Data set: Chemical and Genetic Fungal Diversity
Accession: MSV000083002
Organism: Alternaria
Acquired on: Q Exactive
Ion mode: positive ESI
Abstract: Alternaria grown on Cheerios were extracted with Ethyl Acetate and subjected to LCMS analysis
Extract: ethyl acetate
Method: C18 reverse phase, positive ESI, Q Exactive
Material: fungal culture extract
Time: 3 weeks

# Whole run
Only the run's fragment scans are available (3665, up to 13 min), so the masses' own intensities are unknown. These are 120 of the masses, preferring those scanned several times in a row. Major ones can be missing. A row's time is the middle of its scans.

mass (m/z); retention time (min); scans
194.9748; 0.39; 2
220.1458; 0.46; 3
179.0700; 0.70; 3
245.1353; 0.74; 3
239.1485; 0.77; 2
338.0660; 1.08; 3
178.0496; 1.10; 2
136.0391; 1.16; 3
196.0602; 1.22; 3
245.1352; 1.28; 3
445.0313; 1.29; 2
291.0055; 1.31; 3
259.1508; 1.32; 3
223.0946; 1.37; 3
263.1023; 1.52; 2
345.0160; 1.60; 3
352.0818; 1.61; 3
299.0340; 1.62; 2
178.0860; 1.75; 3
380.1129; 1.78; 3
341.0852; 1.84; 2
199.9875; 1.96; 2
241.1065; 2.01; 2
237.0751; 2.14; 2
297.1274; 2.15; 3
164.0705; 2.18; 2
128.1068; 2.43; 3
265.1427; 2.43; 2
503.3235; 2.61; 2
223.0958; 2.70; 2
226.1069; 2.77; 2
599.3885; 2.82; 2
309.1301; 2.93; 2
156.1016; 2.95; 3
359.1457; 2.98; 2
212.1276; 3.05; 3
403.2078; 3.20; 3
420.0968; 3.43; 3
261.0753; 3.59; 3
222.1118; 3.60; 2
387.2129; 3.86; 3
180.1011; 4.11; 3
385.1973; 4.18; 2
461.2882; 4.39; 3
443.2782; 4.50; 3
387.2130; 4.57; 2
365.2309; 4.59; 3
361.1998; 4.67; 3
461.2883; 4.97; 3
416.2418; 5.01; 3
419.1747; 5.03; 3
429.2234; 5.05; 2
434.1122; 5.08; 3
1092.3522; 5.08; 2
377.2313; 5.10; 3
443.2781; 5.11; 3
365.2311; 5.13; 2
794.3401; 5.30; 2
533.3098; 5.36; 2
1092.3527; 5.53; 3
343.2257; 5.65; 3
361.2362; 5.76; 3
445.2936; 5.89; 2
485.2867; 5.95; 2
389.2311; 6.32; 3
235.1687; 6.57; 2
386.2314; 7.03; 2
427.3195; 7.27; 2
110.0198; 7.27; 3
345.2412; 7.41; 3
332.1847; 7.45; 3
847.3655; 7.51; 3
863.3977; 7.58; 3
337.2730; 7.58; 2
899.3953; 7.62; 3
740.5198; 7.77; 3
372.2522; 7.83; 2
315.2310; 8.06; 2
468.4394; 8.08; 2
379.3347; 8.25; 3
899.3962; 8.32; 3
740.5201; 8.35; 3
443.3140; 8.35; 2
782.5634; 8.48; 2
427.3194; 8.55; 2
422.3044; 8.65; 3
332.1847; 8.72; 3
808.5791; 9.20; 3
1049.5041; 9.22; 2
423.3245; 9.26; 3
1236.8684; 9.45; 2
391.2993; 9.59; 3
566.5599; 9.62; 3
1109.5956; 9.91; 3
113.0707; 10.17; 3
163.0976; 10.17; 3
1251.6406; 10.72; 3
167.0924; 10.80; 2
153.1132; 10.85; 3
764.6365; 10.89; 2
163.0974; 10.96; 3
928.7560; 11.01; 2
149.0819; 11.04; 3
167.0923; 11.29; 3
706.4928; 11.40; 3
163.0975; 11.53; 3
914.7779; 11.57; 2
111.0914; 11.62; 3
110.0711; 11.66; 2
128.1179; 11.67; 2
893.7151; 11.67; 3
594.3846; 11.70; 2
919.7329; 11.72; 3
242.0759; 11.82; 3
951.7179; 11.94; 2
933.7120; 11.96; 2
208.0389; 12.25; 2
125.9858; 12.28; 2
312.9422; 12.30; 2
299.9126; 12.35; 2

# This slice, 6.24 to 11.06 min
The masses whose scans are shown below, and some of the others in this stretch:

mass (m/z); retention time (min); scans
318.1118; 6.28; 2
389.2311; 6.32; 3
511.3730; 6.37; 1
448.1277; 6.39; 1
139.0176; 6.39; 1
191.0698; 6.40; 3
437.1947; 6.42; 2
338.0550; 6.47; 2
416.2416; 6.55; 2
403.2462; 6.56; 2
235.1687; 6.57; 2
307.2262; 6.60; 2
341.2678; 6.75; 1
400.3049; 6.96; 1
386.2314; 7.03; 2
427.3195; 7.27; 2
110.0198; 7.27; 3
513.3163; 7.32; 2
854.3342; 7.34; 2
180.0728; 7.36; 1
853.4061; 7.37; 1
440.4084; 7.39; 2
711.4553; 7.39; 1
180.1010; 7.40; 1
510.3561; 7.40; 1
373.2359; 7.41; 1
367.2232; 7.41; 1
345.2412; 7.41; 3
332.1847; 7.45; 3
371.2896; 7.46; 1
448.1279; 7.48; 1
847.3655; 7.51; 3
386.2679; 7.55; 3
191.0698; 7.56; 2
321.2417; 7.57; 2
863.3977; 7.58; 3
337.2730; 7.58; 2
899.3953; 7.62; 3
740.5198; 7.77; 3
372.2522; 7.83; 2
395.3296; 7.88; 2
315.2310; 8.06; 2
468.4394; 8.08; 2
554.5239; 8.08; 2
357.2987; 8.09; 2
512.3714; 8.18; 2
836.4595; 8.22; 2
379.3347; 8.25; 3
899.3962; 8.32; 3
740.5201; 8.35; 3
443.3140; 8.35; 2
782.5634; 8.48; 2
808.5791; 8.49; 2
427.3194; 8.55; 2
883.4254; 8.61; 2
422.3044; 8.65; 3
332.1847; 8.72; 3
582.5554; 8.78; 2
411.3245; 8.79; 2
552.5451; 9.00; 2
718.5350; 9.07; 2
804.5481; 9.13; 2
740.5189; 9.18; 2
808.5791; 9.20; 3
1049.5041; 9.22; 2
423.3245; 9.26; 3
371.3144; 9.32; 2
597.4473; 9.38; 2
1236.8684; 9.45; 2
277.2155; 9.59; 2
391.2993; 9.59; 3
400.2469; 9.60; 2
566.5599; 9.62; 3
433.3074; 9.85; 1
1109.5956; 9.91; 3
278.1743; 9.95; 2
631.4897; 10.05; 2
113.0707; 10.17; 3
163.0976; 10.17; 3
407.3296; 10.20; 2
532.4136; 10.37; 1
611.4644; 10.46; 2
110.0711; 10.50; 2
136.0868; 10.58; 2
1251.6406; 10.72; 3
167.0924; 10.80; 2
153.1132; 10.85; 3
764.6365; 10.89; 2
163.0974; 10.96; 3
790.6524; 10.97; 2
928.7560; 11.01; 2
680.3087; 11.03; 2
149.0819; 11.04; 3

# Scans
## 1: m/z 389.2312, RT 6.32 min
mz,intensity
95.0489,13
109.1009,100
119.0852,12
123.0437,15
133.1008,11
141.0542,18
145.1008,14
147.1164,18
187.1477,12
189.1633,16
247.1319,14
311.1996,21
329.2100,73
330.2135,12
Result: Ion C23H33O5+, likely [M+H]+ of C23H32O5; structure open. Confidence 0.89.
Assigned peaks:
m/z 95.0489 C6H7O+
m/z 109.1009 C8H13+
m/z 119.0852 C9H11+
m/z 123.0437 C7H7O2+
m/z 133.1008 C10H13+
m/z 141.0542 C7H9O3+
m/z 145.1008 C11H13+
m/z 147.1164 C11H15+
m/z 187.1477 C14H19+
m/z 189.1633 C14H21+
m/z 247.1319 C15H19O3+
m/z 311.1996 C21H27O2+
m/z 329.2100 C21H29O3+
Chance of each structure for C23H32O5 [M+H]+:
Tricycloalternarene b, CC(=O)OCC(C)=CCCC(C)C1=CCC2(C)OC3=C(CC12)C(=O)C(O)CC3 (0.11)
CC(=O)OC(C)(C)C=CCC(C)C1=CCC2(C)OC3=C(CC12)C(=O)C(O)CC3 (in silico) (0.04)
CC(=O)OCC(C)=CCCC(C)C1=CCC2(C)OC3=C(CC12)C(=O)CCC3O (in silico) (0.04)
none of these (0.81)

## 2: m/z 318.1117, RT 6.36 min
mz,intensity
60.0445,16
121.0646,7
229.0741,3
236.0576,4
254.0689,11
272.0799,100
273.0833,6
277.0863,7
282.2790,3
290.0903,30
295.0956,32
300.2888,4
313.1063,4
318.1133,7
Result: Low-mass fragments fit 121.0646 C8H9O+, 60.0445 C2H6NO+.

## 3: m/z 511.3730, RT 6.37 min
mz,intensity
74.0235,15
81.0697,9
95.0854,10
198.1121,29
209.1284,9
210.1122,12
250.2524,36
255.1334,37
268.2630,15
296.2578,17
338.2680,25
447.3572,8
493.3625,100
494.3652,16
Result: Ion C28H51N2O6+, likely [M+H]+ of C28H50N2O6; structure open. Confidence 0.85.
Assigned peaks:
m/z 74.0235 C2H4NO2+
m/z 81.0697 C6H9+
m/z 95.0854 C7H11+
m/z 198.1121 C10H16NO3+
m/z 209.1284 C11H17N2O2+
m/z 210.1122 C11H16NO3+
m/z 250.2524 C17H32N+
m/z 255.1334 C12H19N2O4+
m/z 268.2630 C17H34NO+
m/z 296.2578 C18H34NO2+
m/z 338.2680 C20H36NO3+
m/z 447.3572 C27H47N2O3+
m/z 493.3625 C28H49N2O5+

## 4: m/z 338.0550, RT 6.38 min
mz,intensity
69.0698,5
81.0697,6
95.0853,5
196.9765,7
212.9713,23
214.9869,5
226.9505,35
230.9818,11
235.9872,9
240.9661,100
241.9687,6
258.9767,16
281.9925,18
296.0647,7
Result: Likely inorganic or metal-containing ion. Confidence 0.80.

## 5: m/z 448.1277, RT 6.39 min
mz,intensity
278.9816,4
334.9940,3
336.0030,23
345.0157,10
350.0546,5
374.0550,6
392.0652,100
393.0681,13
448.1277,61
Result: Likely metal adduct ion. Confidence 0.50.

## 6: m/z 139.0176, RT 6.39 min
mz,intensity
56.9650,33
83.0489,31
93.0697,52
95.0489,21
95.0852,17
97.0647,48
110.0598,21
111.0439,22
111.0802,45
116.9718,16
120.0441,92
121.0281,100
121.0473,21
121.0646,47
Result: Probably not a sample metabolite as such: calcium adduct ion, CaC4H7N2O+. This scan alone may not settle the call. Confidence 0.77.

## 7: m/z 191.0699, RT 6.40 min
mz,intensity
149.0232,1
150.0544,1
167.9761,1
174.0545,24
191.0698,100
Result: Best ion formula, uncertain: C11H11O3+. This scan alone may not settle the call.

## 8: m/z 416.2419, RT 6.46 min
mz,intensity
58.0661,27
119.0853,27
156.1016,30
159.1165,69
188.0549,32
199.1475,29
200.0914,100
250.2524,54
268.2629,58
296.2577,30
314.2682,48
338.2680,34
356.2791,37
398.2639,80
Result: Ion C24H34NO5+, likely [M+H]+ of C24H33NO5; structure open. Confidence 0.90.
Assigned peaks:
m/z 119.0853 C9H11+
m/z 156.1016 C8H14NO2+
m/z 159.1165 C12H15+
m/z 188.0549 C7H10NO5+
m/z 199.1475 C15H19+
m/z 200.0914 C9H14NO4+

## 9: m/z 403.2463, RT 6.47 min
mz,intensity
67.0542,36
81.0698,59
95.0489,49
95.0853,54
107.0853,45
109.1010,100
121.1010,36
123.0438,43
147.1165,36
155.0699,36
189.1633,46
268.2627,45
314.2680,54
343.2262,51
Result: Ion C24H35O5+, likely [M+H]+ of C24H34O5; structure open. Confidence 0.85.
Assigned peaks:
m/z 67.0542 C5H7+
m/z 81.0698 C6H9+
m/z 95.0489 C6H7O+
m/z 95.0853 C7H11+
m/z 107.0853 C8H11+
m/z 109.1010 C8H13+
m/z 121.1010 C9H13+
m/z 123.0438 C7H7O2+
m/z 147.1165 C11H15+
m/z 155.0699 C8H11O3+
m/z 189.1633 C14H21+
m/z 343.2262 C22H31O3+

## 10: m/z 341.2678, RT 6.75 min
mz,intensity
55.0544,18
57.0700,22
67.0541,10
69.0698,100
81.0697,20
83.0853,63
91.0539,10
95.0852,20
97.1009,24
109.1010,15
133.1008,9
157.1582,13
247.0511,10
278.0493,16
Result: Ion C20H37O4+, likely [M+H]+ of C20H36O4; structure open. Confidence 0.79.
Assigned peaks:
m/z 55.0544 C4H7+
m/z 57.0700 C4H9+
m/z 67.0541 C5H7+
m/z 69.0698 C5H9+
m/z 81.0697 C6H9+
m/z 83.0853 C6H11+
m/z 91.0539 C7H7+
m/z 95.0852 C7H11+
m/z 97.1009 C7H13+
m/z 109.1010 C8H13+
m/z 133.1008 C10H13+
m/z 157.1582 C10H21O+

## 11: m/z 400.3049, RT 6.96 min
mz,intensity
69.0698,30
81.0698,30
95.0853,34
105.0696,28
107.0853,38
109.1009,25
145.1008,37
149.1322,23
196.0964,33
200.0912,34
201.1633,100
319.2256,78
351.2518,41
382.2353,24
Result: The ion is C22H42NO5+. Confidence 0.98.
Assigned peaks:
m/z 69.0698 C5H9+
m/z 81.0698 C6H9+
m/z 95.0853 C7H11+
m/z 105.0696 C8H9+
m/z 107.0853 C8H11+
m/z 109.1009 C8H13+
m/z 145.1008 C11H13+
m/z 149.1322 C11H17+
m/z 196.0964 C10H14NO3+
m/z 200.0912 C9H14NO4+
m/z 201.1633 C15H21+
m/z 319.2256 C20H31O3+
m/z 351.2518 C21H35O4+

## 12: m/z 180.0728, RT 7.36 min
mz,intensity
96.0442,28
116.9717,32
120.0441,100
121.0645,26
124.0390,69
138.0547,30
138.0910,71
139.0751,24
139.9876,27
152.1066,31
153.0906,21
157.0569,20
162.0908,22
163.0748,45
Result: Low-mass fragments fit 96.0442 C5H6NO+.

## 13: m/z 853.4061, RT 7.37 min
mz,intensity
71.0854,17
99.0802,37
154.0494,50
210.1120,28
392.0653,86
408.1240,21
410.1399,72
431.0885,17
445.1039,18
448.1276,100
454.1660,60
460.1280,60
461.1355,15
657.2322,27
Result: Low-mass fragments fit 154.0494 C7H8NO3+, 99.0802 C6H11O+, 71.0854 C5H11+.

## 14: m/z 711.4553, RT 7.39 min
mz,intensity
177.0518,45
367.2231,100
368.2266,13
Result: Best ion formula, uncertain: C44H64NaO6+. Confidence 0.72.
Assigned peaks:
m/z 177.0518 C8H10NaO3+
m/z 367.2231 C22H32NaO3+

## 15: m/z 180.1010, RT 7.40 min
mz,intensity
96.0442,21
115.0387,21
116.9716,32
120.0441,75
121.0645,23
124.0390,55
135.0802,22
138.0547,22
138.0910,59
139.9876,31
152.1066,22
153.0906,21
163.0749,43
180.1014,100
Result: Best ion formula, uncertain: C10H14NO2+. Confidence 0.87.
Assigned peaks:
m/z 96.0442 C5H6NO+
m/z 120.0441 C7H6NO+
m/z 121.0645 C8H9O+
m/z 124.0390 C6H6NO2+
m/z 135.0802 C9H11O+
m/z 138.0547 C7H8NO2+
m/z 138.0910 C8H12NO+
m/z 152.1066 C9H14NO+
m/z 153.0906 C9H13O2+
m/z 163.0749 C10H11O2+
m/z 180.1014 C10H14NO2+ (precursor)

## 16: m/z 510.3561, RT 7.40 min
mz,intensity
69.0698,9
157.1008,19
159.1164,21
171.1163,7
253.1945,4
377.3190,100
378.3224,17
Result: Best ion formula, uncertain: C32H48NO4+. Confidence 0.88.
Assigned peaks:
m/z 69.0698 C5H9+
m/z 157.1008 C12H13+
m/z 159.1164 C12H15+
m/z 171.1163 C13H15+
m/z 377.3190 C28H41+

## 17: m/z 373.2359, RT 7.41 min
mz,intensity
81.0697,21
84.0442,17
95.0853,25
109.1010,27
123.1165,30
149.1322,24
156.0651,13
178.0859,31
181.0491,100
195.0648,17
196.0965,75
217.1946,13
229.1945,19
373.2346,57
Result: Ion C23H33O4+, likely [M+H]+ of C23H32O4; structure open. This scan alone may not settle the call. Confidence 0.80.
Assigned peaks:
m/z 81.0697 C6H9+
m/z 95.0853 C7H11+
m/z 109.1010 C8H13+
m/z 123.1165 C9H15+
m/z 149.1322 C11H17+
m/z 181.0491 C9H9O4+
m/z 195.0648 C10H11O4+
m/z 217.1946 C16H25+
m/z 229.1945 C17H25+
m/z 373.2346 C23H33O4+ (precursor)

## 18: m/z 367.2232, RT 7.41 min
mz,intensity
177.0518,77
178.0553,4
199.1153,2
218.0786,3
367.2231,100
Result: Best ion formula, uncertain: C22H32NaO3+. Confidence 0.81. Likely class: Prenol lipids.
Assigned peaks:
m/z 177.0518 C8H10NaO3+
m/z 367.2231 C22H32NaO3+ (precursor)
Chance of each structure for C22H32O3 [M+Na]+:
Tricycloalternarene 4a, COC1CCC(=O)C2=C1OC1(C)CC=C(C(C)CCC=C(C)C)C1C2 (0.19)
Tricycloalternarene 4b, COC1CCC2=C(CC3C(C(C)CCC=C(C)C)=CCC3(C)O2)C1=O (0.16)
none of these (0.65)

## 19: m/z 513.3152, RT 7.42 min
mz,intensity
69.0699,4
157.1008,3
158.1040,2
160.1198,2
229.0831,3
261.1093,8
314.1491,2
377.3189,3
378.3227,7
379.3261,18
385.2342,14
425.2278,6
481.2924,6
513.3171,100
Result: Best ion formula, uncertain: C29H46NaO6+. This scan alone may not settle the call. Confidence 0.55.
Assigned peaks:
m/z 69.0699 C5H9+
m/z 157.1008 C12H13+
m/z 229.0831 C12H14NaO3+
m/z 261.1093 C13H18NaO4+
m/z 314.1491 C17H23NaO4+•
m/z 377.3189 C28H41+
m/z 385.2342 C22H34NaO4+
m/z 425.2278 C24H34NaO5+
m/z 481.2924 C28H42NaO5+
m/z 513.3171 C29H46NaO6+ (precursor)

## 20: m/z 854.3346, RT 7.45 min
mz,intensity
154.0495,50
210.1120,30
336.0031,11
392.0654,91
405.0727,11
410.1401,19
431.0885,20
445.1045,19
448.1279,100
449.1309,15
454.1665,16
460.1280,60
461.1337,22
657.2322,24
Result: Low-mass fragments fit 154.0495 C7H8NO3+.

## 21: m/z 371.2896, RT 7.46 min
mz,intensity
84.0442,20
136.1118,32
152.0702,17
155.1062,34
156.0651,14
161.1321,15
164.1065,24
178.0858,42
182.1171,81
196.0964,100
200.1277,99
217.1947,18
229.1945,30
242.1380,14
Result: Ion C20H39N2O4+, likely [M+NH4]+ of C20H35NO4; structure open. This scan alone may not settle the call. Confidence 0.77.
Assigned peaks:
m/z 84.0442 C4H6NO+
m/z 136.1118 C9H14N+
m/z 152.0702 C8H10NO2+
m/z 155.1062 C9H15O2+
m/z 156.0651 C7H10NO3+
m/z 161.1321 C12H17+
m/z 164.1065 C10H14NO+
m/z 178.0858 C10H12NO2+
m/z 182.1171 C10H16NO2+
m/z 196.0964 C10H14NO3+
m/z 200.1277 C10H18NO3+
m/z 229.1945 C17H25+
m/z 242.1380 C12H20NO4+

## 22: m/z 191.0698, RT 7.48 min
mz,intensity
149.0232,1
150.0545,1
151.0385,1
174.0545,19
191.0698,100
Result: Probably not a sample metabolite as such: calcium adduct ion, CaC5H15N2O3+. This scan alone may not settle the call. Confidence 0.73.

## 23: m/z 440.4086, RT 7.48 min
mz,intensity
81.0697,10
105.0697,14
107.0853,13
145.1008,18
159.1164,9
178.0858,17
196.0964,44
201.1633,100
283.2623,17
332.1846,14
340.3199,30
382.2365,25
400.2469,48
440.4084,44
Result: Best ion formula, uncertain: C27H54NO3+. Confidence 0.56.
Assigned peaks:
m/z 81.0697 C6H9+
m/z 105.0697 C8H9+
m/z 107.0853 C8H11+
m/z 145.1008 C11H13+
m/z 159.1164 C12H15+
m/z 201.1633 C15H21+
m/z 283.2623 C18H35O2+
m/z 340.3199 C21H42NO2+
m/z 440.4084 C27H54NO3+ (precursor)
Chance of each structure for C27H53NO3 [M+H]+:
CCCCCCCCCCCCCCCC(=O)OCCN1C(C)(C)CC(O)CC1(C)C (in silico) (0.14)
none of these (0.86)

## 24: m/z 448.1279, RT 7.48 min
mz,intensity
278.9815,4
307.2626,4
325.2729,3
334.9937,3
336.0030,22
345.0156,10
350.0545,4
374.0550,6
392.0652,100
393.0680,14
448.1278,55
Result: Likely metal adduct ion. Confidence 0.50.

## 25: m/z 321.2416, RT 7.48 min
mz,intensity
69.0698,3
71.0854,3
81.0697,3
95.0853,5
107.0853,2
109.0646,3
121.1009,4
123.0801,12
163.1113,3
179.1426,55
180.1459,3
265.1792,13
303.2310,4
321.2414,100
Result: Tentatively the lipid FA 20:4;O (C20H32O3, [M+H]+). Confidence 0.53.
Assigned peaks:
m/z 69.0698 C5H9+
m/z 71.0854 C5H11+
m/z 81.0697 C6H9+
m/z 95.0853 C7H11+
m/z 107.0853 C8H11+
m/z 109.0646 C7H9O+
m/z 121.1009 C9H13+
m/z 123.0801 C8H11O+
m/z 163.1113 C11H15O+
m/z 179.1426 C12H19O+
m/z 265.1792 C16H25O3+
m/z 303.2310 C20H31O2+
m/z 321.2414 C20H33O3+ (precursor)

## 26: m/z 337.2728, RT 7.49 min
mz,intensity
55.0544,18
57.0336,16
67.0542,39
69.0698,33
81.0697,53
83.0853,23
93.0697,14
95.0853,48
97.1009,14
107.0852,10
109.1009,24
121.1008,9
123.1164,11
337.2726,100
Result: Probably MG 18:2, C21H38O4, as [M+H-H2O]+. Confidence 0.70.
Assigned peaks:
m/z 55.0544 C4H7+
m/z 57.0336 C3H5O+
m/z 67.0542 C5H7+
m/z 69.0698 C5H9+
m/z 81.0697 C6H9+
m/z 83.0853 C6H11+
m/z 93.0697 C7H9+
m/z 95.0853 C7H11+
m/z 97.1009 C7H13+
m/z 107.0852 C8H11+
m/z 109.1009 C8H13+
m/z 121.1008 C9H13+
m/z 123.1164 C9H15+
m/z 337.2726 C21H37O3+ (precursor)

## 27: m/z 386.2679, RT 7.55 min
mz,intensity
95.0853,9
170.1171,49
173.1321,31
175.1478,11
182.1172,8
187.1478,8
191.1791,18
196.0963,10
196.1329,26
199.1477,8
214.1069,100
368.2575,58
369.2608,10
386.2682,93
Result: Ion C24H36NO3+, likely [M+H]+ of C24H35NO3; structure open. Confidence 0.91.
Assigned peaks:
m/z 95.0853 C7H11+
m/z 170.1171 C9H16NO2+
m/z 173.1321 C13H17+
m/z 175.1478 C13H19+
m/z 182.1172 C10H16NO2+
m/z 187.1478 C14H19+
m/z 191.1791 C14H23+
m/z 196.0963 C10H14NO3+
m/z 196.1329 C11H18NO2+
m/z 199.1477 C15H19+
m/z 368.2575 C24H34NO2+
m/z 386.2682 C24H36NO3+ (precursor)

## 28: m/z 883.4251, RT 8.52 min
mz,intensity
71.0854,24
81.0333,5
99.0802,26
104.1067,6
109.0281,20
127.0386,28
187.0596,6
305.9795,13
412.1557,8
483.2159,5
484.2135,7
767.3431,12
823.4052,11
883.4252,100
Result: Ion C42H68NaO18+, likely [M+Na]+ of C42H68O18; structure open. Confidence 0.91.
Assigned peaks:
m/z 71.0854 C5H11+
m/z 81.0333 C5H5O+
m/z 99.0802 C6H11O+
m/z 109.0281 C6H5O2+
m/z 127.0386 C6H7O3+
m/z 187.0596 C8H11O5+
m/z 483.2159 C31H31O5+
m/z 767.3431 C36H56NaO16+
m/z 823.4052 C40H64NaO16+
m/z 883.4252 C42H68NaO18+ (precursor)

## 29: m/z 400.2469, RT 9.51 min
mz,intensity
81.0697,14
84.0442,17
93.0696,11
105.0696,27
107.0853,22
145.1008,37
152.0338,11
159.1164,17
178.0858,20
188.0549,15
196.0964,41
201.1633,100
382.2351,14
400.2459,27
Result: C24H33NO4, seen as [M+H]+. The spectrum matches Altersetin, CC=CC=CC1C=CC2CC(C)CCC2C1(C)C(O)=C1C(=O)C(C(C)O)N=C1O (MSI level 2). The spectrum does not separate it from CC=CC=CC1C=CC2CC(C)CCC2C1(C)C(=O)c1c(O)[nH]c(C(C)O)c1O.
Assigned peaks:
m/z 81.0697 C6H9+
m/z 84.0442 C4H6NO+
m/z 93.0696 C7H9+
m/z 105.0696 C8H9+
m/z 107.0853 C8H11+
m/z 145.1008 C11H13+
m/z 152.0338 C7H6NO3+
m/z 159.1164 C12H15+
m/z 178.0858 C10H12NO2+
m/z 196.0964 C10H14NO3+
m/z 201.1633 C15H21+
m/z 400.2459 C24H34NO4+ (precursor)

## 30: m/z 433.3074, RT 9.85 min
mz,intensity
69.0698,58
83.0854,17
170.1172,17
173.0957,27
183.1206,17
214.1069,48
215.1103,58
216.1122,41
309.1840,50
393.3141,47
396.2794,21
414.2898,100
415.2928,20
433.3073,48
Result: Low-mass fragments fit 170.1172 C9H16NO2+, 83.0854 C6H11+, 69.0698 C5H9+.

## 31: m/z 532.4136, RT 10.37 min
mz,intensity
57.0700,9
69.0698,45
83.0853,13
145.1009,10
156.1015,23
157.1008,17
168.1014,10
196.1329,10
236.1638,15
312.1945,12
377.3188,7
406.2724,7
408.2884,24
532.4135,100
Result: Formula only (level 4): ion C36H54NO2+; adduct uncertain.
Assigned peaks:
m/z 57.0700 C4H9+
m/z 69.0698 C5H9+
m/z 83.0853 C6H11+
m/z 145.1009 C11H13+
m/z 156.1015 C8H14NO2+
m/z 157.1008 C12H13+
m/z 168.1014 C9H14NO2+
m/z 196.1329 C11H18NO2+
m/z 236.1638 C14H22NO2+
m/z 312.1945 C20H26NO2+
m/z 377.3188 C28H41+
m/z 406.2724 C27H36NO2+
m/z 408.2884 C27H38NO2+
m/z 532.4135 C36H54NO2+ (precursor)

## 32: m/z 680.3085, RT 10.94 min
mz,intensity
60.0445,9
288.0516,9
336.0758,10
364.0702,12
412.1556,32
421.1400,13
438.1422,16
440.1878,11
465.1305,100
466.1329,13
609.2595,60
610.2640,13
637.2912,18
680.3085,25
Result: Ion C36H39FN9O4+; neutral C36H38FN9O4, RDBE 22; structure open.
Assigned peaks:
m/z 60.0445 C2H6NO+
m/z 440.1878 C26H23FN5O+
m/z 465.1305 C25H17N6O4+
m/z 609.2595 C34H34FN6O4+
m/z 680.3085 C36H39FN9O4+ (precursor)

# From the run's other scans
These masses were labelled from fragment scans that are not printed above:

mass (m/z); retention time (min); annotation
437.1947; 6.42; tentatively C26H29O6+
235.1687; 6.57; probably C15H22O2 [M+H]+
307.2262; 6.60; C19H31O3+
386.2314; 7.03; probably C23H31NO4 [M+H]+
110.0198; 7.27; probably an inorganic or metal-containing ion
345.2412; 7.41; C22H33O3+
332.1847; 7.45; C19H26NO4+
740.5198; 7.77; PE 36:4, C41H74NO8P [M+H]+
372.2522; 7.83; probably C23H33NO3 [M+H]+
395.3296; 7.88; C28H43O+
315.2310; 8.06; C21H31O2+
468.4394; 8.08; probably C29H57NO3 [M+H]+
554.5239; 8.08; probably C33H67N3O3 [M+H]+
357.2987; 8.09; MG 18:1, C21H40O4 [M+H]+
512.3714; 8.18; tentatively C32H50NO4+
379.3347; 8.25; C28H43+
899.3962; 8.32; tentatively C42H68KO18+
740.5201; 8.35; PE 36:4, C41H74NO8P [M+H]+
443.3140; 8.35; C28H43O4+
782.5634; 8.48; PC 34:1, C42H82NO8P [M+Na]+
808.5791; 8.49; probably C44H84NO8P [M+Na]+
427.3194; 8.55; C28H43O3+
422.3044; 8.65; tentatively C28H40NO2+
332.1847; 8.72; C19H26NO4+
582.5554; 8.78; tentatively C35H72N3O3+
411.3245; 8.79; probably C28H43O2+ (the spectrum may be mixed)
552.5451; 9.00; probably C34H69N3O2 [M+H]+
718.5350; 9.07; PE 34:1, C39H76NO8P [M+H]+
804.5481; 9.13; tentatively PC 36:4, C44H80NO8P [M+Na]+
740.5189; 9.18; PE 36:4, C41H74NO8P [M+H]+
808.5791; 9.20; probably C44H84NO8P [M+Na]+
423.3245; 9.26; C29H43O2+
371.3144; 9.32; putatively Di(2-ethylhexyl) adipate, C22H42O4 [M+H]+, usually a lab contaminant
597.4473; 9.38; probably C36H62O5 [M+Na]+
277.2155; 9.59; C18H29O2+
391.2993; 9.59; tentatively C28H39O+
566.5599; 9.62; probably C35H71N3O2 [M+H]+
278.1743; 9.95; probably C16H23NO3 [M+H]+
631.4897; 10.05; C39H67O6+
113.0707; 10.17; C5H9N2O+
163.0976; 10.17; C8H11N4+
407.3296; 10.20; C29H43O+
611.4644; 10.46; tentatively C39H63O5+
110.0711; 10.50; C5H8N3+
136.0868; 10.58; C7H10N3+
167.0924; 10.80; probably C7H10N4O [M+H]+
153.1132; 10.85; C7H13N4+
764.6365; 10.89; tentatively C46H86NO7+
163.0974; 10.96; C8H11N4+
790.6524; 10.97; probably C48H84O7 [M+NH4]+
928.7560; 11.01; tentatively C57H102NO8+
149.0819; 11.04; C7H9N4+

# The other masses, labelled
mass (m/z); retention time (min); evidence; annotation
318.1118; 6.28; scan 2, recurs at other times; not assigned (perhaps background, or a peak's tail)
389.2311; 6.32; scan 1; probably C23H32O5 [M+H]+
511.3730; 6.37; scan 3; probably C28H50N2O6 [M+H]+
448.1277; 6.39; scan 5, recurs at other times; probably a metal adduct ion (perhaps background, or a peak's tail)
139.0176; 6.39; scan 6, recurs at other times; probably a calcium adduct ion (perhaps background, or a peak's tail)
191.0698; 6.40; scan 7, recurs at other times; tentatively C11H11O3+ (perhaps background, or a peak's tail)
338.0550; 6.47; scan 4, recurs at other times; probably an inorganic or metal-containing ion (perhaps background, or a peak's tail)
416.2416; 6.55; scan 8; probably C24H33NO5 [M+H]+
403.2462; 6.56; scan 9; probably C24H34O5 [M+H]+
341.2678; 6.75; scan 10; probably C20H36O4 [M+H]+
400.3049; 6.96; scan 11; C22H42NO5+
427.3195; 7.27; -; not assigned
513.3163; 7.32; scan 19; tentatively C29H46NaO6+
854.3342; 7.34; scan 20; not assigned
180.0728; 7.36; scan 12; not assigned
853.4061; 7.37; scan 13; not assigned
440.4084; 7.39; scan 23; tentatively C27H54NO3+
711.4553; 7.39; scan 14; tentatively C44H64NaO6+
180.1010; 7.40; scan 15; tentatively C10H14NO2+
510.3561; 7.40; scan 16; tentatively C32H48NO4+
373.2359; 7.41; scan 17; probably C23H32O4 [M+H]+
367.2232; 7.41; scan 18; tentatively C22H32NaO3+
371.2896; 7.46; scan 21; probably C20H35NO4 [M+NH4]+
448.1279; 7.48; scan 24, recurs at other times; probably a metal adduct ion (perhaps background, or a peak's tail)
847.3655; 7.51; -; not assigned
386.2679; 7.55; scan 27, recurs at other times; probably C24H35NO3 [M+H]+ (perhaps background, or a peak's tail)
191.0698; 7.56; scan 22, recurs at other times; probably a calcium adduct ion (perhaps background, or a peak's tail)
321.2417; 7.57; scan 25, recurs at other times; tentatively FA 20:4;O, C20H32O3 [M+H]+ (perhaps background, or a peak's tail)
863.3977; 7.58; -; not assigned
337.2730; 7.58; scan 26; likely MG 18:2, C21H38O4 [M+H-H2O]+
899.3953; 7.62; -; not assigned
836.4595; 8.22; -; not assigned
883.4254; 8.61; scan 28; probably C42H68O18 [M+Na]+
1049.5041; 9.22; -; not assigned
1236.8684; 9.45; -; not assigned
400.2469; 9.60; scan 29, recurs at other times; putatively Altersetin or an isomer, C24H33NO4 [M+H]+ (perhaps background, or a peak's tail)
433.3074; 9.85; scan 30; not assigned
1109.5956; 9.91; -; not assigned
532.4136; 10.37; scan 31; C36H54NO2+
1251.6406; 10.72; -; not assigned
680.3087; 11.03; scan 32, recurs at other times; C36H39FN9O4+ (perhaps background, or a peak's tail)